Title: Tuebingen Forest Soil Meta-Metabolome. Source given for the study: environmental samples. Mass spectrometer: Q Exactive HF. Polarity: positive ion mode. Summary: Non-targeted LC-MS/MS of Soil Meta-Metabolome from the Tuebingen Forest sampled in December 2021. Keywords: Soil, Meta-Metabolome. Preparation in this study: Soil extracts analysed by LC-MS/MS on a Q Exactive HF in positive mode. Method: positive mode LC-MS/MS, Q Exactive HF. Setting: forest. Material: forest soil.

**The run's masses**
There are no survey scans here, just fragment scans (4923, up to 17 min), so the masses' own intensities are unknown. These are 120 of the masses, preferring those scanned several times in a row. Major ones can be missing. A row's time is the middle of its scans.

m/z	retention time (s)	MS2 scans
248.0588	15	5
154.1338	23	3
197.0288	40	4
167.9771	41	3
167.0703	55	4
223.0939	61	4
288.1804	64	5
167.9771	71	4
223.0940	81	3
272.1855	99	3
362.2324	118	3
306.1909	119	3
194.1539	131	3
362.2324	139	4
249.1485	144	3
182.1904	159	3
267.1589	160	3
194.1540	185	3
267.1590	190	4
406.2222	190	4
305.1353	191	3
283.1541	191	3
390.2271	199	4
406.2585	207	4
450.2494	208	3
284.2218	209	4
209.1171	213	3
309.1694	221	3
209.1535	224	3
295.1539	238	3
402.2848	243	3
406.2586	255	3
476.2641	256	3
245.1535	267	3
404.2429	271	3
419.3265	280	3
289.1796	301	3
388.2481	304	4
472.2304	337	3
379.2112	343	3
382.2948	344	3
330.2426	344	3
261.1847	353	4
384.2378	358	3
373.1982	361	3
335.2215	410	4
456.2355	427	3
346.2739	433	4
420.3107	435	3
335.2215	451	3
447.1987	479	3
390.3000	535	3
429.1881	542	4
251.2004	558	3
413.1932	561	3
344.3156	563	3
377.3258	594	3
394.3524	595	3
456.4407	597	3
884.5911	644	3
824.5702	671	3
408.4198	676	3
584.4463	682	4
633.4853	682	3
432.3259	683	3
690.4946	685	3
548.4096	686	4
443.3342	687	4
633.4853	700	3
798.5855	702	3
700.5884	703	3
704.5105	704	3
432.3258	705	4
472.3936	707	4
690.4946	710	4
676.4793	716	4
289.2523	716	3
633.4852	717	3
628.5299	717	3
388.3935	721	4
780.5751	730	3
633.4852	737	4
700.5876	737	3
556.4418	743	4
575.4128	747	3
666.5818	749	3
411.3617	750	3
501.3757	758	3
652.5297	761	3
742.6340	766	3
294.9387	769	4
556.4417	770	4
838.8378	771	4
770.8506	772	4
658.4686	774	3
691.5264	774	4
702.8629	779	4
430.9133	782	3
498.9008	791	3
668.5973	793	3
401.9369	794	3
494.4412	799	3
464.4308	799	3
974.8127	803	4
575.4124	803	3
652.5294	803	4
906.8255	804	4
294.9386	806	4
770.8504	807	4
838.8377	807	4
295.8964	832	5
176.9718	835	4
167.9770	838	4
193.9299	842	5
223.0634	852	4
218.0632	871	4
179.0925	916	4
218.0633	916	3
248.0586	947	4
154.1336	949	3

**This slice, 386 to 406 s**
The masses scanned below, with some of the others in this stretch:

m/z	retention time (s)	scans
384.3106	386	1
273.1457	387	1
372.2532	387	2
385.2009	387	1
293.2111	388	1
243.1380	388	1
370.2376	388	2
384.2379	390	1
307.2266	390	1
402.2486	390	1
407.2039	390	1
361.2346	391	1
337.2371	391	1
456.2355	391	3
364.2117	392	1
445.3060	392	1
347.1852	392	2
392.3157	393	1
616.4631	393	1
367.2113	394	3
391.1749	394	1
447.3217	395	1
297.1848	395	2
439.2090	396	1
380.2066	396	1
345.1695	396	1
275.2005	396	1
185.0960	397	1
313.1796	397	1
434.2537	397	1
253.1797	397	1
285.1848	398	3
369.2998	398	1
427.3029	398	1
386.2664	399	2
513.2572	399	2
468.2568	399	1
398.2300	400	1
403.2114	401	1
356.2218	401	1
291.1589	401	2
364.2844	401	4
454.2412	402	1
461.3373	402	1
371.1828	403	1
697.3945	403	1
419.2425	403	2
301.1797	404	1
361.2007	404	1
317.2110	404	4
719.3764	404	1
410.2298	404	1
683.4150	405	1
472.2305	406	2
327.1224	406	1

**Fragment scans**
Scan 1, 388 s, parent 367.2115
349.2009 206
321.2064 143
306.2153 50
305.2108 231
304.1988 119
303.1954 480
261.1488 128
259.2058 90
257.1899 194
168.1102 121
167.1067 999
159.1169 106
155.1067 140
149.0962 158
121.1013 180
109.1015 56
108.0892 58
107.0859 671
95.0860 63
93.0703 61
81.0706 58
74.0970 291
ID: Ion C20H31O6+, likely [M+H]+ of C20H30O6; structure open. Estimated probability 0.88.
Peak assignments: 81.0706: C6H9+; 93.0703: C7H9+; 95.0860: C7H11+; 107.0859: C8H11+; 109.1015: C8H13+; 149.0962: C10H13O+; 155.1067: C9H15O2+; 167.1067: C10H15O2+; 257.1899: C18H25O+; 259.2058: C18H27O+; 261.1488: C16H21O3+; 303.1954: C19H27O3+ loss of CH2O2 + H2O; 305.2108: C19H29O3+ loss of CH2O3; 321.2064: C19H29O4+ loss of CH2O2; 349.2009: C20H29O5+ loss of H2O

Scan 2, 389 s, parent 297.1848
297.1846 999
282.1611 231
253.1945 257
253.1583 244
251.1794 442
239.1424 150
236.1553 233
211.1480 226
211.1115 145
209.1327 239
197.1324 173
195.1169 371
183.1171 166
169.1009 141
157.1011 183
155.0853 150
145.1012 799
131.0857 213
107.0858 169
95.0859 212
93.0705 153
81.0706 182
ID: The ion is C20H25O2+. Estimated probability 1.00.
Peak assignments: 81.0706: C6H9+; 93.0705: C7H9+; 95.0859: C7H11+; 107.0858: C8H11+; 155.0853: C12H11+; 169.1009: C13H13+; 183.1171: C14H15+; 195.1169: C15H15+; 197.1324: C15H17+; 209.1327: C16H17+ loss of C4H8O2; 211.1115: C15H15O+ loss of C5H10O; 211.1480: C16H19+ loss of C4H6O2; 236.1553: C18H20+•; 251.1794: C19H23+ loss of CH2O2; 253.1583: C18H21O+ loss of C2H4O; 253.1945: C19H25+ loss of CO2; 282.1611: C19H22O2+•; 297.1846: C20H25O2+ precursor
Structure candidates, most likely first: CC(C)(O)c1ccc2c(c1)C(O)CC1C(C)(C(=O)O)CCCC21C as [M+H-2H2O]+ 15%; CC1=C(C(=O)O)CCC2(C)c3ccc(C(C)(C)O)cc3CCC12 as [M+H-H2O]+ 5%; other 80%

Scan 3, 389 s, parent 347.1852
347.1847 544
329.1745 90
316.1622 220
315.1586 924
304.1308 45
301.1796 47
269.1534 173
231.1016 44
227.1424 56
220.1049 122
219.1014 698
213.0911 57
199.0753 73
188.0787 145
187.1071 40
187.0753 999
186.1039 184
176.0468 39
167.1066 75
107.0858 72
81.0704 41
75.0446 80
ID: Ion C20H27O5+, likely [M+H]+ of C20H26O5; structure open. Estimated probability 0.93.
Peak assignments: 75.0446: C3H7O2+; 81.0704: C6H9+; 107.0858: C8H11+; 167.1066: C10H15O2+; 186.1039: C13H14O+•; 187.0753: C12H11O2+; 199.0753: C13H11O2+; 213.0911: C14H13O2+; 219.1014: C13H15O3+; 227.1424: C16H19O+; 231.1016: C14H15O3+; 269.1534: C18H21O2+ loss of C2H6O3; 301.1796: C19H25O3+ loss of CH2O2; 315.1586: C19H23O4+ loss of CH4O; 329.1745: C20H25O4+ loss of H2O; 347.1847: C20H27O5+ precursor
Structure candidates for C20H26O5 [M+H]+, most likely first: COC(=O)C1(C)CCCC2(C)c3cc(OC)c(C(=O)O)cc3CCC12 16%; COC(=O)c1cc(O)cc2c1CCC1C(C)(C(=O)OC)CCCC21C 8%; COC(=O)c1cc2c(cc1O)C1(C)CCCC(C)(C(=O)OC)C1CC2 7%; COC(=O)c1cc2c(cc1OC)C1CCCC(C)(C(=O)OC)C1CC2 5%; other 64%

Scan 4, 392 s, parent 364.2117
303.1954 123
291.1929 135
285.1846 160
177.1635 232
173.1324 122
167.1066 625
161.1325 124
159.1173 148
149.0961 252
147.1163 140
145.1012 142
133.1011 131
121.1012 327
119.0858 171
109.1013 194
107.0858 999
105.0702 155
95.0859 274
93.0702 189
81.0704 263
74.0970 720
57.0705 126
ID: The ion is C20H30NO5+. Estimated probability 1.00.
Peak assignments: 57.0705: C4H9+; 81.0704: C6H9+; 93.0702: C7H9+; 95.0859: C7H11+; 105.0702: C8H9+; 107.0858: C8H11+; 109.1013: C8H13+; 119.0858: C9H11+; 149.0961: C10H13O+; 161.1325: C12H17+; 167.1066: C10H15O2+; 177.1635: C13H21+; 285.1846: C19H25O2+ loss of CH5NO3; 303.1954: C19H27O3+ loss of CH3NO2

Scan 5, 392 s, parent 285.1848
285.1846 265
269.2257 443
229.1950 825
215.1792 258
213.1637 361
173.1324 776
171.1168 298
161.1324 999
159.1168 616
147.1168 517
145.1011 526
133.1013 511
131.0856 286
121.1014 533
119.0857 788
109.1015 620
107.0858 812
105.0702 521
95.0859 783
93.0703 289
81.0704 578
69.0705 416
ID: The ion is C19H25O2+. Estimated probability 1.00.
Peak assignments: 69.0705: C5H9+; 81.0704: C6H9+; 93.0703: C7H9+; 95.0859: C7H11+; 105.0702: C8H9+; 107.0858: C8H11+; 109.1015: C8H13+; 119.0857: C9H11+; 161.1324: C12H17+; 213.1637: C16H21+ loss of C3H4O2; 215.1792: C16H23+ loss of C3H2O2; 229.1950: C17H25+ loss of C2O2; 285.1846: C19H25O2+ precursor

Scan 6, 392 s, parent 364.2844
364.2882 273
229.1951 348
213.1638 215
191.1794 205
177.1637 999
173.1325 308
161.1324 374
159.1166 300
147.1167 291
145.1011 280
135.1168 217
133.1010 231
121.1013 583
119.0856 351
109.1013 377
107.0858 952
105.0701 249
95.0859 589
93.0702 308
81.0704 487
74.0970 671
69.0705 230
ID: The ion is C22H38NO3+. Estimated probability 1.00.
Peak assignments: 69.0705: C5H9+; 74.0970: C4H12N+; 81.0704: C6H9+; 93.0702: C7H9+; 95.0859: C7H11+; 105.0701: C8H9+; 107.0858: C8H11+; 109.1013: C8H13+; 119.0856: C9H11+; 161.1324: C12H17+; 177.1637: C13H21+; 191.1794: C14H23+; 229.1951: C17H25+; 364.2882: C22H38NO3+ precursor

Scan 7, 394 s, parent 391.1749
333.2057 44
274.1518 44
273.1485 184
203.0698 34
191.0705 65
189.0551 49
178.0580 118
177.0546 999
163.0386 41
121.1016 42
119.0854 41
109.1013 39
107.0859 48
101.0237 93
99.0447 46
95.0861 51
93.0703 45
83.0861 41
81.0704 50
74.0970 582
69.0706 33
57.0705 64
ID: Ion C21H27O7+, likely [M+H]+ of C21H26O7; structure open. Estimated probability 0.94.
Peak assignments: 57.0705: C4H9+; 81.0704: C6H9+; 83.0861: C6H11+; 93.0703: C7H9+; 95.0861: C7H11+; 99.0447: C5H7O2+; 101.0237: C4H5O3+; 107.0859: C8H11+; 119.0854: C9H11+; 163.0386: C9H7O3+; 177.0546: C10H9O3+; 189.0551: C11H9O3+; 191.0705: C11H11O3+; 273.1485: C17H21O3+

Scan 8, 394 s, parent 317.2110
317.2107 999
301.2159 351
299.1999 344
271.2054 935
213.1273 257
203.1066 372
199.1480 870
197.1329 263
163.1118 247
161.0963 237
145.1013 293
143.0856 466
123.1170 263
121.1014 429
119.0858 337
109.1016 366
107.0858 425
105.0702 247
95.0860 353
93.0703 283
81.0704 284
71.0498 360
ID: The ion is C20H29O3+. Estimated probability 1.00.
Peak assignments: 71.0498: C4H7O+; 81.0704: C6H9+; 93.0703: C7H9+; 95.0860: C7H11+; 105.0702: C8H9+; 107.0858: C8H11+; 109.1016: C8H13+; 119.0858: C9H11+; 143.0856: C11H11+; 161.0963: C11H13O+; 163.1118: C11H15O+; 197.1329: C15H17+; 199.1480: C15H19+; 203.1066: C13H15O2+; 213.1273: C15H17O+; 271.2054: C19H27O+ loss of CH2O2; 317.2107: C20H29O3+ precursor

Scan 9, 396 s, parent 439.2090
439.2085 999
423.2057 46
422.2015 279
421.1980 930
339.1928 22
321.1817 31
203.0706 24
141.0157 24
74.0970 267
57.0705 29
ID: Ion C24H32NaO6+, likely [M+Na]+ of C24H32O6; structure open. Estimated probability 0.98.
Peak assignments: 421.1980: C24H30NaO5+ loss of H2O; 439.2085: C24H32NaO6+ precursor

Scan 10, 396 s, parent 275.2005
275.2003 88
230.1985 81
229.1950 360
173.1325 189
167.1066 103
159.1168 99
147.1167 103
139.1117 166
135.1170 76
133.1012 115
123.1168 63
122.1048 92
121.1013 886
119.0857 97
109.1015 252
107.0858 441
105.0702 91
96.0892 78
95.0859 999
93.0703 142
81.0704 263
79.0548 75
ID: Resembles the [M+H]+ spectrum of 7-ethenyl-1,4a,7-trimethyl-3,4,4b,5,6,9,10,10a-octahydro-2H-phenanthrene-1-carboxylic acid (C=CC1(C)C=C2CCC3C(C)(C(=O)O)CCCC3(C)C2CC1, m/z 303.2319); the precursor differs by -C2H4. Formula C18H26O2, [M+H]+. The link is tentative.
Peak assignments: 79.0548: C6H7+; 81.0704: C6H9+; 93.0703: C7H9+; 95.0859: C7H11+; 105.0702: C8H9+; 107.0858: C8H11+; 109.1015: C8H13+; 119.0857: C9H11+; 139.1117: C9H15O+; 167.1066: C10H15O2+; 229.1950: C17H25+ loss of CH2O2; 275.2003: C18H27O2+ precursor

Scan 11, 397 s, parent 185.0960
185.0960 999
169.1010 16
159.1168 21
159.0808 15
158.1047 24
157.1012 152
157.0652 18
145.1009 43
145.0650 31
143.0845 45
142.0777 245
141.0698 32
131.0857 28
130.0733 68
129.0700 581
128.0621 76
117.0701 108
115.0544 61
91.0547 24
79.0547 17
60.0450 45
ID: The ion is C13H13O+. Estimated probability 1.00.
Peak assignments: 91.0547: C7H7+ loss of C6H6O; 115.0544: C9H7+ loss of C4H6O; 117.0701: C9H9+ loss of C4H4O; 128.0621: C10H8+•; 129.0700: C10H9+ loss of C3H4O; 141.0698: C11H9+ loss of C2H4O; 142.0777: C11H10+•; 145.0650: C10H9O+ loss of C3H4; 185.0960: C13H13O+ precursor

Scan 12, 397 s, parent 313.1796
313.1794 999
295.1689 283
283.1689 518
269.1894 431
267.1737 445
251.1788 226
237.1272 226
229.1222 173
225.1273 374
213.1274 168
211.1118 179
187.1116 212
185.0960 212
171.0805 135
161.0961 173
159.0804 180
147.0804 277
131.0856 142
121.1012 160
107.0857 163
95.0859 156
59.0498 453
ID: The ion is C20H25O3+. Estimated probability 0.99.
Peak assignments: 59.0498: C3H7O+; 95.0859: C7H11+; 107.0857: C8H11+; 159.0804: C11H11O+; 161.0961: C11H13O+; 171.0805: C12H11O+; 185.0960: C13H13O+; 187.1116: C13H15O+; 211.1118: C15H15O+; 213.1274: C15H17O+; 225.1273: C16H17O+ loss of C4H8O2; 229.1222: C15H17O2+ loss of C5H8O; 237.1272: C17H17O+ loss of C3H8O2; 251.1788: C19H23+ loss of CH2O3; 283.1689: C19H23O2+ loss of CH2O; 295.1689: C20H23O2+ loss of H2O; 313.1794: C20H25O3+ precursor

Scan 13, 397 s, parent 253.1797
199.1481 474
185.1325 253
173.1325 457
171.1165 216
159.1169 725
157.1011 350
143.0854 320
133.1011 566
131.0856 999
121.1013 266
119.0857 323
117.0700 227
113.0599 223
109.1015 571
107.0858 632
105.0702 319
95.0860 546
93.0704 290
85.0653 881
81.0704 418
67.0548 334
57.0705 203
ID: The ion is C15H25O3+. Estimated probability 1.00.
Peak assignments: 57.0705: C4H9+; 67.0548: C5H7+; 81.0704: C6H9+; 85.0653: C5H9O+; 93.0704: C7H9+; 95.0860: C7H11+; 105.0702: C8H9+; 107.0858: C8H11+; 109.1015: C8H13+; 113.0599: C6H9O2+; 117.0700: C9H9+; 119.0857: C9H11+; 185.1325: C14H17+; 199.1481: C15H19+ loss of 3 H2O

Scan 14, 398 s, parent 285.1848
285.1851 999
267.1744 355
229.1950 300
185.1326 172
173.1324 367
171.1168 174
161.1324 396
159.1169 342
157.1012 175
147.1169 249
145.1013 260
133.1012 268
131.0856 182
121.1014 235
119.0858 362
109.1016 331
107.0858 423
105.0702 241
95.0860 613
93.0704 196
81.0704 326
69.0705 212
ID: The ion is C19H25O2+. Estimated probability 1.00.
Peak assignments: 69.0705: C5H9+; 81.0704: C6H9+; 93.0704: C7H9+; 95.0860: C7H11+; 105.0702: C8H9+; 107.0858: C8H11+; 109.1016: C8H13+; 119.0858: C9H11+; 161.1324: C12H17+; 185.1326: C14H17+; 229.1950: C17H25+ loss of C2O2; 267.1744: C19H23O+ loss of H2O; 285.1851: C19H25O2+ precursor

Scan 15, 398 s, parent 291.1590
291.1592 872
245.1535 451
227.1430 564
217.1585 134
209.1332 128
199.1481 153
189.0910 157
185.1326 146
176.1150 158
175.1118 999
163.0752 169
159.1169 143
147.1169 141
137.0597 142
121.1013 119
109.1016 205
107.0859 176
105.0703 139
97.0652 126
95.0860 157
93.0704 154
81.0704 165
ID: The ion is C17H23O4+. Estimated probability 1.00.
Peak assignments: 81.0704: C6H9+; 93.0704: C7H9+; 95.0860: C7H11+; 97.0652: C6H9O+; 105.0703: C8H9+; 107.0859: C8H11+; 109.1016: C8H13+; 137.0597: C8H9O2+; 163.0752: C10H11O2+; 175.1118: C12H15O+; 185.1326: C14H17+; 189.0910: C12H13O2+; 199.1481: C15H19+ loss of C2H4O4; 209.1332: C16H17+; 217.1585: C15H21O+ loss of C2H2O3; 227.1430: C16H19O+ loss of CH2O2 + H2O; 245.1535: C16H21O2+ loss of CH2O2; 291.1592: C17H23O4+ precursor

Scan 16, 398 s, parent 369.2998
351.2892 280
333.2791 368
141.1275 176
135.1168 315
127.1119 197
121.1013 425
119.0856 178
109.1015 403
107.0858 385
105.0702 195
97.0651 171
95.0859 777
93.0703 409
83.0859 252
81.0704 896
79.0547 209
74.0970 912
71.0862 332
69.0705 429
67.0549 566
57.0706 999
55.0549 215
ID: The ion is C22H41O4+. Estimated probability 0.98.
Peak assignments: 55.0549: C4H7+; 57.0706: C4H9+; 67.0549: C5H7+; 69.0705: C5H9+; 71.0862: C5H11+; 79.0547: C6H7+; 81.0704: C6H9+; 83.0859: C6H11+; 93.0703: C7H9+; 95.0859: C7H11+; 97.0651: C6H9O+; 105.0702: C8H9+; 107.0858: C8H11+; 109.1015: C8H13+; 119.0856: C9H11+; 127.1119: C8H15O+; 141.1275: C9H17O+; 333.2791: C22H37O2+ loss of 2 H2O; 351.2892: C22H39O3+ loss of H2O

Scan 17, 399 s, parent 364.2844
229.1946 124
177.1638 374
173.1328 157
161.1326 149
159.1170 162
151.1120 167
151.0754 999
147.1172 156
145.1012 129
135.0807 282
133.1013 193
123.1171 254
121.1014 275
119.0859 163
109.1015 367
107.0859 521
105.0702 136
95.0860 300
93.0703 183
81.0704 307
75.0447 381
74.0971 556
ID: The ion is C22H38NO3+. Estimated probability 1.00.
Peak assignments: 74.0971: C4H12N+; 75.0447: C3H7O2+; 81.0704: C6H9+; 93.0703: C7H9+; 95.0860: C7H11+; 105.0702: C8H9+; 107.0859: C8H11+; 109.1015: C8H13+; 119.0859: C9H11+; 135.0807: C9H11O+; 151.0754: C9H11O2+; 151.1120: C10H15O+; 161.1326: C12H17+; 177.1638: C13H21+; 229.1946: C17H25+

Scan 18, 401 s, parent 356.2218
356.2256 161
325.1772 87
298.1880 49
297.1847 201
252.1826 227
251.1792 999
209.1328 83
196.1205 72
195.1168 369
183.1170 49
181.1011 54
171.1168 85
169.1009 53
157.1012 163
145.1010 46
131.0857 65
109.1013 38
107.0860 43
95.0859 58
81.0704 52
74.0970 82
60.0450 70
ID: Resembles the [M+CH3CN+H]+ spectrum of a known compound (C=CC1(C)C=C2C(O)CC3C(C)(C(=O)O)CCCC3(C)C2CC1, m/z 360.2533); the precursor differs by -H4. Formula C20H26O3, [M+CH3CN+H]+. The formula is firmer than the structure.
Peak assignments: 81.0704: C6H9+; 95.0859: C7H11+; 107.0860: C8H11+; 109.1013: C8H13+; 169.1009: C13H13+; 181.1011: C14H13+; 183.1170: C14H15+; 195.1168: C15H15+; 209.1328: C16H17+; 251.1792: C19H23+; 297.1847: C20H25O2+ loss of C2H5NO; 356.2256: C22H30NO3+ precursor

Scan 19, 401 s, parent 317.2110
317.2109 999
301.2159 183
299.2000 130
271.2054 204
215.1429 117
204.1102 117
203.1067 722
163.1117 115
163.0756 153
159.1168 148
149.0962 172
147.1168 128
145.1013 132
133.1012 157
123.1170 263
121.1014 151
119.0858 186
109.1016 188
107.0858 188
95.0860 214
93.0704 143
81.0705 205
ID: The ion is C20H29O3+. Estimated probability 0.98.
Peak assignments: 81.0705: C6H9+; 93.0704: C7H9+; 95.0860: C7H11+; 107.0858: C8H11+; 109.1016: C8H13+; 119.0858: C9H11+; 149.0962: C10H13O+; 163.0756: C10H11O2+; 163.1117: C11H15O+; 203.1067: C13H15O2+; 215.1429: C15H19O+; 271.2054: C19H27O+ loss of CH2O2; 299.2000: C20H27O2+ loss of H2O; 317.2109: C20H29O3+ precursor

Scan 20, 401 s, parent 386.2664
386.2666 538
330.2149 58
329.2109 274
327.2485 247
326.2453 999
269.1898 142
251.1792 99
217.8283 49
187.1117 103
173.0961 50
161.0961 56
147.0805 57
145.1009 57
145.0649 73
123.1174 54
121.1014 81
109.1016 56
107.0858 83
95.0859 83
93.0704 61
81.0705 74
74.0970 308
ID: Ion C22H37NNaO3+, likely [M+Na]+ of C22H37NO3; structure open. Estimated probability 0.90.
Peak assignments: 74.0970: C4H12N+; 81.0705: C6H9+; 93.0704: C7H9+; 95.0859: C7H11+; 107.0858: C8H11+; 109.1016: C8H13+; 145.0649: C10H9O+; 161.0961: C11H13O+; 173.0961: C12H13O+; 187.1117: C13H15O+; 251.1792: C19H23+; 269.1898: C19H25O+; 326.2453: C20H33NNaO+ loss of C2H4O2; 386.2666: C22H37NNaO3+ precursor

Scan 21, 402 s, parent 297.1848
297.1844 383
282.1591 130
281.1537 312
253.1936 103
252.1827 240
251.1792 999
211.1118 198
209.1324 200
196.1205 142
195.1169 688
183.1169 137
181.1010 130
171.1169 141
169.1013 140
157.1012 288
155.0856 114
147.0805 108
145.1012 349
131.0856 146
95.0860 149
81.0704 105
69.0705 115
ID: The ion is C20H25O2+. Estimated probability 1.00.
Peak assignments: 69.0705: C5H9+; 81.0704: C6H9+; 95.0860: C7H11+; 155.0856: C12H11+; 169.1013: C13H13+; 181.1010: C14H13+; 183.1169: C14H15+; 195.1169: C15H15+; 209.1324: C16H17+ loss of C4H8O2; 211.1118: C15H15O+ loss of C5H10O; 251.1792: C19H23+ loss of CH2O2; 281.1537: C19H21O2+ loss of CH4; 297.1844: C20H25O2+ precursor

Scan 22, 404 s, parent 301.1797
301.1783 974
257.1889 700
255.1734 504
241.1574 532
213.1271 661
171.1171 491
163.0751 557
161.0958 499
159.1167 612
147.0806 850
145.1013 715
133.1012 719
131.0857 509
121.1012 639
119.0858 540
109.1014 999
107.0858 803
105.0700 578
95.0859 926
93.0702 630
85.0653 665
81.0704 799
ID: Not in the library, but it fragments like 9-hydroxy-1,4a-dimethyl-7-propan-2-yl-2,3,4,9,10,10a-hexahydrophenanthrene-1-carboxylic acid (CC(C)c1ccc2c(c1)C(O)CC1C(C)(C(=O)O)CCCC21C) offset by -16.0313 = -CH4. That gives C19H24O3 ([M+H]+). The link is tentative.
Peak assignments: 81.0704: C6H9+; 93.0702: C7H9+; 95.0859: C7H11+; 105.0700: C8H9+; 107.0858: C8H11+; 109.1014: C8H13+; 119.0858: C9H11+; 161.0958: C11H13O+; 213.1271: C15H17O+ loss of C4H8O2; 301.1783: C19H25O3+ precursor

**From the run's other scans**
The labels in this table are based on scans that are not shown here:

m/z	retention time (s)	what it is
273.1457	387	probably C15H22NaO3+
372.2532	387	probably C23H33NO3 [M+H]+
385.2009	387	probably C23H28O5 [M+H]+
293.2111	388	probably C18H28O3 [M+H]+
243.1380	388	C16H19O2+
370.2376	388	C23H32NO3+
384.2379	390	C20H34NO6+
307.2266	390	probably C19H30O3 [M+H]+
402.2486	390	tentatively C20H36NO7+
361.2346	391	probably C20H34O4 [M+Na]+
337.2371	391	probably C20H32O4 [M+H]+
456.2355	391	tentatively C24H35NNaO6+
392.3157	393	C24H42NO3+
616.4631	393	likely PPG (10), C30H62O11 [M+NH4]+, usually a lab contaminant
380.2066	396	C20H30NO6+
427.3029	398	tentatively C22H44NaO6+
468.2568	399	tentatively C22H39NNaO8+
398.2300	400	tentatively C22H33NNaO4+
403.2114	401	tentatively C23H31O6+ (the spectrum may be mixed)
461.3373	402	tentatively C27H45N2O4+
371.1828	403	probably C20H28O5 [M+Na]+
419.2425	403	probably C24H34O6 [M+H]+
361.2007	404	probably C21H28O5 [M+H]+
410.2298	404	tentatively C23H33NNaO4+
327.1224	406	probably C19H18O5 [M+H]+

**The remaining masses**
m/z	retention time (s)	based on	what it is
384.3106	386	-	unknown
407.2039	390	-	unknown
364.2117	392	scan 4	C20H30NO5+
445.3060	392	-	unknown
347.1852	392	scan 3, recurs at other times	probably C20H26O5 [M+H]+ (perhaps background, or a peak's tail)
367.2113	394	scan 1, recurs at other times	probably C20H30O6 [M+H]+ (perhaps background, or a peak's tail)
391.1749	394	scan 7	probably C21H26O7 [M+H]+
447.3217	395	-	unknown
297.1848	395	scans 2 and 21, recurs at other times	C20H25O2+ (perhaps background, or a peak's tail)
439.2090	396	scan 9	probably C24H32O6 [M+Na]+
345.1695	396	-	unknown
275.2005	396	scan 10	probably C18H26O2 [M+H]+
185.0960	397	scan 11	C13H13O+
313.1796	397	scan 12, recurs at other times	C20H25O3+ (perhaps background, or a peak's tail)
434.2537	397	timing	probably [M+NH4]+ of the molecule that gives 439.2090 (C24H32O6)
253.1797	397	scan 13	C15H25O3+
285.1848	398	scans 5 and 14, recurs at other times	C19H25O2+ (perhaps background, or a peak's tail)
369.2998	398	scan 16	C22H41O4+
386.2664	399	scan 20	probably C22H37NO3 [M+Na]+
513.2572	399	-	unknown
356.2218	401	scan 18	probably C20H26O3 [M+CH3CN+H]+
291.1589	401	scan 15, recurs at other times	C17H23O4+ (perhaps background, or a peak's tail)
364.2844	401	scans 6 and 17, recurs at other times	C22H38NO3+ (perhaps background, or a peak's tail)
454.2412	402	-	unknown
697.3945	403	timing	probably [2M+H]+ of the molecule that gives 371.1828 (C20H28O5)
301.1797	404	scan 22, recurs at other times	probably C19H24O3 [M+H]+ (perhaps background, or a peak's tail)
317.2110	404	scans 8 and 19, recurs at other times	C20H29O3+ (perhaps background, or a peak's tail)
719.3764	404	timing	probably [2M+Na]+ of the molecule that gives 371.1828 (C20H28O5)
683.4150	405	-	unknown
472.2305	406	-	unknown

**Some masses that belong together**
- At 396 s, 2 masses probably come from one molecule, C24H32O6: 439.2090 [M+Na]+ and 434.2537 [M+NH4]+.
- At 403 s, 3 masses probably come from one molecule, C20H28O5: 371.1828 [M+Na]+, 697.3945 [2M+H]+ and 719.3764 [2M+Na]+.